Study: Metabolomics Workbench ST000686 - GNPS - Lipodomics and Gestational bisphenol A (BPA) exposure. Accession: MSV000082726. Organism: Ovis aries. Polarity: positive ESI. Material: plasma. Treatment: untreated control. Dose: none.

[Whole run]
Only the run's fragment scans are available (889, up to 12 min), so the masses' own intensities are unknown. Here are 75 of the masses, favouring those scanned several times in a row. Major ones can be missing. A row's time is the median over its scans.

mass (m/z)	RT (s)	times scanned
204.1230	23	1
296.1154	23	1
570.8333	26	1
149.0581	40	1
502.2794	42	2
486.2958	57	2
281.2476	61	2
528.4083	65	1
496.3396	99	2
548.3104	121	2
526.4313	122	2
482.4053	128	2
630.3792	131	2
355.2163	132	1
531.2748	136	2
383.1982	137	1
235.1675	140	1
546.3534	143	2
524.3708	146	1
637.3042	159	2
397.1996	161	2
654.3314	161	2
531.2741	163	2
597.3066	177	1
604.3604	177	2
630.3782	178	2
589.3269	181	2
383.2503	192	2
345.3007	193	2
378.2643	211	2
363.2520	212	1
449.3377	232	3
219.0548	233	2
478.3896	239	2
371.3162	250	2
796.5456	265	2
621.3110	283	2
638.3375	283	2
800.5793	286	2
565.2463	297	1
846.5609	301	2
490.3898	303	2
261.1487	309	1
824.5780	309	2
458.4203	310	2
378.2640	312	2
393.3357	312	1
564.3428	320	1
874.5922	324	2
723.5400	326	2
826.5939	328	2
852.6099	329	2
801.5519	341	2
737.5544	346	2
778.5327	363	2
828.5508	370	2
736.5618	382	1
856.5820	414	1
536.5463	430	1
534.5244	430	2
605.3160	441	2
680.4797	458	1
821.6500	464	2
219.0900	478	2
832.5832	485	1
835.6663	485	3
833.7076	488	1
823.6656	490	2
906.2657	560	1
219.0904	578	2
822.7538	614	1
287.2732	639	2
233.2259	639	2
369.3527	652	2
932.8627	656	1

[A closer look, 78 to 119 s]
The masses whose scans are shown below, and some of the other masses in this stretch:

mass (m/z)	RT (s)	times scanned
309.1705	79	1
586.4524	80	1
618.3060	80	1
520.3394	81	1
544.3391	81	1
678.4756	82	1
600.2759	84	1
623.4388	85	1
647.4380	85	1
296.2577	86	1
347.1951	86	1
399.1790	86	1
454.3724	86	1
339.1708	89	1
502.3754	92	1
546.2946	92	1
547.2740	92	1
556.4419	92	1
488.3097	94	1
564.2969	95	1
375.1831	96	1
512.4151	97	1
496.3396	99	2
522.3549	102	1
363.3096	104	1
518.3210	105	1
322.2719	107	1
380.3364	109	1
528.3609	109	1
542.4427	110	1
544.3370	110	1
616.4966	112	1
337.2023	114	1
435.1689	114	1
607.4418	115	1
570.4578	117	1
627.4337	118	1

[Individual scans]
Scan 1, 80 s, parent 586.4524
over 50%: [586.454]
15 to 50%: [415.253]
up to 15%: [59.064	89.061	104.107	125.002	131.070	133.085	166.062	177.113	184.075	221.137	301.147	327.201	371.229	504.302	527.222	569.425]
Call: C29H64NO10+; most likely C29H60O10 as [M+NH4]+. No structure assigned.
Fragment ions:
  133.085 = C6H13O3+
  177.113 = C8H17O4+
  184.075 = C12H10NO+
  371.229 = C16H35O9+
  415.253 = C18H39O10+
  569.425 = C29H61O10+
  586.454 = C29H64NO10+ precursor
Candidates for C29H60O10 [M+NH4]+, with the chance of each:
  CCCCCCCCCCCOCCOCCOCCOCCOCCOCCOCCOCCOCCO 20%
  CCCCCCCCCC(C)OCCOCCOCCOCCOCCOCCOCCOCCOCCO (in silico) 8%
  not listed 72%

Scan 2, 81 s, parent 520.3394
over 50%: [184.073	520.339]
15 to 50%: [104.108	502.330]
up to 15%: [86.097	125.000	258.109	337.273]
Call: LPC 18:2, C26H50NO7P, [M+H]+; lysophosphatidylcholine by its class-specific fragments. The chain is known only by its carbons and double bonds.
Fragment ions:
  86.097 = C5H12N+
  104.108 = C5H14NO+
  125.000 = C2H6O4P+
  184.073 = C5H15NO4P+
  337.273 = C21H37O3+
  502.330 = C26H49NO6P+
  520.339 = C26H51NO7P+ precursor

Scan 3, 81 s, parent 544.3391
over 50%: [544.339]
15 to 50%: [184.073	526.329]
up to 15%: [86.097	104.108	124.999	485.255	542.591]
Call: [M+H]+ of LPC 20:4, C28H50NO7P (rule-based lipid annotation).
Fragment ions:
  86.097 = C5H12N+
  104.108 = C5H14NO+
  124.999 = C2H6O4P+
  184.073 = C5H15NO4P+
  526.329 = C28H49NO6P+
  544.339 = C28H51NO7P+ precursor

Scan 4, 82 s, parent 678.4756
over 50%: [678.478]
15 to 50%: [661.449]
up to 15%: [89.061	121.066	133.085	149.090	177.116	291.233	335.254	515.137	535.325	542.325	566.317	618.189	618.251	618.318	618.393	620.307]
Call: Neutral losses: NH3 to 661.449. Small ions: 121.066 C8H9O+.

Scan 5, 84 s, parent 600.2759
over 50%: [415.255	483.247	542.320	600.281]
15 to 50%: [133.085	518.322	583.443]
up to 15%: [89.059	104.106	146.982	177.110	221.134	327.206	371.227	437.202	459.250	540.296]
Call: Small ions: 104.106 C5H14NO+, 89.059 C4H9O2+.

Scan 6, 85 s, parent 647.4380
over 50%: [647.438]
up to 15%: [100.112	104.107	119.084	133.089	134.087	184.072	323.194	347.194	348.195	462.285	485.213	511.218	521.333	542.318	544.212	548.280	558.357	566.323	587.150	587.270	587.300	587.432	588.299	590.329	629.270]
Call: Small ions: 104.107 C5H14NO+, 100.112 C6H14N+.

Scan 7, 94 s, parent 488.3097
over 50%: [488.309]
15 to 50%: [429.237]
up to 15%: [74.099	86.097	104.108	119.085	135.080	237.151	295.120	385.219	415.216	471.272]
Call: C23H48NNaO6P+; most likely C23H48NO6P as [M+Na]+. No structure assigned.
Fragment ions:
  86.097 = C5H12N+
  104.108 = C5H14NO+
  119.085 = C9H11+
  135.080 = C9H11O+
  429.237 = C20H39NaO6P+
  488.309 = C23H48NNaO6P+ precursor

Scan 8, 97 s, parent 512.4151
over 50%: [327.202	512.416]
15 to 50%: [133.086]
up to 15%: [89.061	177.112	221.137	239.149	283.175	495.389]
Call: C26H58NO8+; most likely C26H54O8 as [M+NH4]+. No structure assigned.
Fragment ions:
  89.061 = C4H9O2+
  133.086 = C6H13O3+
  177.112 = C8H17O4+
  221.137 = C10H21O5+
  239.149 = C10H23O6+
  283.175 = C12H27O7+
  327.202 = C14H31O8+
  495.389 = C26H55O8+
  512.416 = C26H58NO8+ precursor
Candidates for C26H54O8 [M+NH4]+, with the chance of each:
  Dodecylheptaglycol, CCCCCCCCCCCCOCCOCCOCCOCCOCCOCCOCCO 18%
  CCCCCCCCCCC(C)OCCOCCOCCOCCOCCOCCOCCO (in silico) 7%
  CCCCCCCC(CCCC)OCCOCCOCCOCCOCCOCCOCCO 6%
  not listed 69%

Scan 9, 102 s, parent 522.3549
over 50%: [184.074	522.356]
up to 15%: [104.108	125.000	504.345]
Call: Fragments are those of a lysophosphatidylcholine. Mass fits LPC 18:1, C26H52NO7P, as [M+H]+. Double-bond position and branching are not determined.
Fragment ions:
  104.108 = C5H14NO+
  184.074 = C5H15NO4P+
  504.345 = C26H51NO6P+
  522.356 = C26H53NO7P+ precursor

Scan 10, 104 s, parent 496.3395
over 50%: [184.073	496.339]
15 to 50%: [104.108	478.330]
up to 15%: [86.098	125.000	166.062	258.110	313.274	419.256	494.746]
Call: Lipid: LPC 16:0 (C24H50NO7P, [M+H]+).
Fragment ions:
  104.108 = C5H14NO+
  125.000 = C2H6O4P+
  184.073 = C5H15NO4P+
  258.110 = C8H21NO6P+
  313.274 = C19H37O3+
  478.330 = C24H49NO6P+
  496.339 = C24H51NO7P+ precursor

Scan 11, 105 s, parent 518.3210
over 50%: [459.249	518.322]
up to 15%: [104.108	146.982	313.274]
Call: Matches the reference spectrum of LPC 16:0: C24H50NO7P, ion [M+Na]+. Branching and the place of the chain on the backbone are not determined.
Fragment ions:
  104.108 = C5H14NO+
  146.982 = C2H5NaO4P+
  313.274 = C19H37O3+
  459.249 = C21H41NaO7P+
  518.322 = C24H50NNaO7P+ precursor

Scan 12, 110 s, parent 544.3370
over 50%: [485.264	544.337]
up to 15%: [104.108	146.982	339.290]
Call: C26H52NNaO7P+; most likely C26H52NO7P as [M+Na]+. No structure assigned.
Fragment ions:
  146.982 = C2H5NaO4P+
  339.290 = C21H39O3+
  485.264 = C23H43NaO7P+
  544.337 = C26H52NNaO7P+ precursor

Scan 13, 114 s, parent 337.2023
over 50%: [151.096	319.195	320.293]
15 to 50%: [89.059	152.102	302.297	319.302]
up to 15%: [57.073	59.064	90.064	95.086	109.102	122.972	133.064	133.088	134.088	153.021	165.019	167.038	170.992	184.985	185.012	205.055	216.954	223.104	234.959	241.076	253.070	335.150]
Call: Small ions: 109.102 C8H13+, 95.086 C7H11+, 89.059 C4H9O2+.

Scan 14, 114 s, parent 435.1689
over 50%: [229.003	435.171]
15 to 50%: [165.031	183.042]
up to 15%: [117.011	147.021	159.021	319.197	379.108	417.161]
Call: C19H33O7P2+; most likely C19H32O7P2 as [M+H]+. No structure assigned. Likely class: Benzene and substituted derivatives.
Fragment ions:
  147.021 = C5H8O3P+
  165.031 = C5H10O4P+
  229.003 = C5H11O6P2+
  379.108 = C15H25O7P2+
  435.171 = C19H33O7P2+ precursor
Candidates for C19H32O7P2 [M+H]+, with the chance of each:
  CC(C)(C)c1ccc(OP2OCC(CO)(COP(O)O)CO2)c(C(C)(C)C)c1 (in silico) 20%
  not listed 80%

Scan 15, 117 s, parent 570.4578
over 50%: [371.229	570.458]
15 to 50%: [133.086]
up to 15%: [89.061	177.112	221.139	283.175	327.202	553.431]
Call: C29H64NO9+; most likely C29H60O9 as [M+NH4]+. No structure assigned.
Fragment ions:
  133.086 = C6H13O3+
  177.112 = C8H17O4+
  221.139 = C10H21O5+
  283.175 = C12H27O7+
  327.202 = C14H31O8+
  371.229 = C16H35O9+
  553.431 = C29H61O9+
  570.458 = C29H64NO9+ precursor
Candidates for C29H60O9 [M+NH4]+, with the chance of each:
  CCCCCCCCCCCC(C)OCCOCCOCCOCCOCCOCCOCCOCCO 23%
  CCCCCCCCCCCCCOCCOCCOCCOCCOCCOCCOCCOCCO 6%
  CCCCCCC(CCCCCC)OCCOCCOCCOCCOCCOCCOCCOCCO (in silico) 3%
  not listed 68%

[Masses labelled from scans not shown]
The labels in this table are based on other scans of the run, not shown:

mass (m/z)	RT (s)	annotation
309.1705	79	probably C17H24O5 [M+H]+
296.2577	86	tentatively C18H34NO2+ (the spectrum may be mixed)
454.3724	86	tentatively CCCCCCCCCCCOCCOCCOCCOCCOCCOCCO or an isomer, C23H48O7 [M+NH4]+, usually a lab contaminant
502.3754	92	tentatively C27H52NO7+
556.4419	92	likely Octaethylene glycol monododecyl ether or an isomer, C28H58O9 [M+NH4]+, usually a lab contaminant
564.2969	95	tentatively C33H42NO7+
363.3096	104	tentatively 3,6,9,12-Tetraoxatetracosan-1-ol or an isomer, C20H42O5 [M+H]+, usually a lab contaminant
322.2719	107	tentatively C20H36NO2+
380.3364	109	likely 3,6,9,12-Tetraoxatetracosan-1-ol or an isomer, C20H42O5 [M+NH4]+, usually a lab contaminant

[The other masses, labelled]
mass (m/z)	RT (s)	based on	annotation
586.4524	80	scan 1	probably C29H60O10 [M+NH4]+
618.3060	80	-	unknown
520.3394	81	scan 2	LPC 18:2, C26H50NO7P [M+H]+
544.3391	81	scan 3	LPC 20:4, C28H50NO7P [M+H]+
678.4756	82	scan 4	unknown
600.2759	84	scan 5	unknown
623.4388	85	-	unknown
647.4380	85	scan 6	unknown
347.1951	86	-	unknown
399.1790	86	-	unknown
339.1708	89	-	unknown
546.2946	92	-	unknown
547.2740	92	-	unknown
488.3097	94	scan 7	probably C23H48NO6P [M+Na]+
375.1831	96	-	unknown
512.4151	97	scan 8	probably C26H54O8 [M+NH4]+
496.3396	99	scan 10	LPC 16:0, C24H50NO7P [M+H]+
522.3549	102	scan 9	LPC 18:1, C26H52NO7P [M+H]+
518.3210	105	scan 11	putatively LPC 16:0, C24H50NO7P [M+Na]+
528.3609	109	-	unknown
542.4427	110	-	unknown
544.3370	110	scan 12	probably C26H52NO7P [M+Na]+
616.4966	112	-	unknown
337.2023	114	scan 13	unknown
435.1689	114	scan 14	probably C19H32O7P2 [M+H]+
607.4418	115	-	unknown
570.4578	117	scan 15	probably C29H60O9 [M+NH4]+, in a PEG-type series, so probably a contaminant
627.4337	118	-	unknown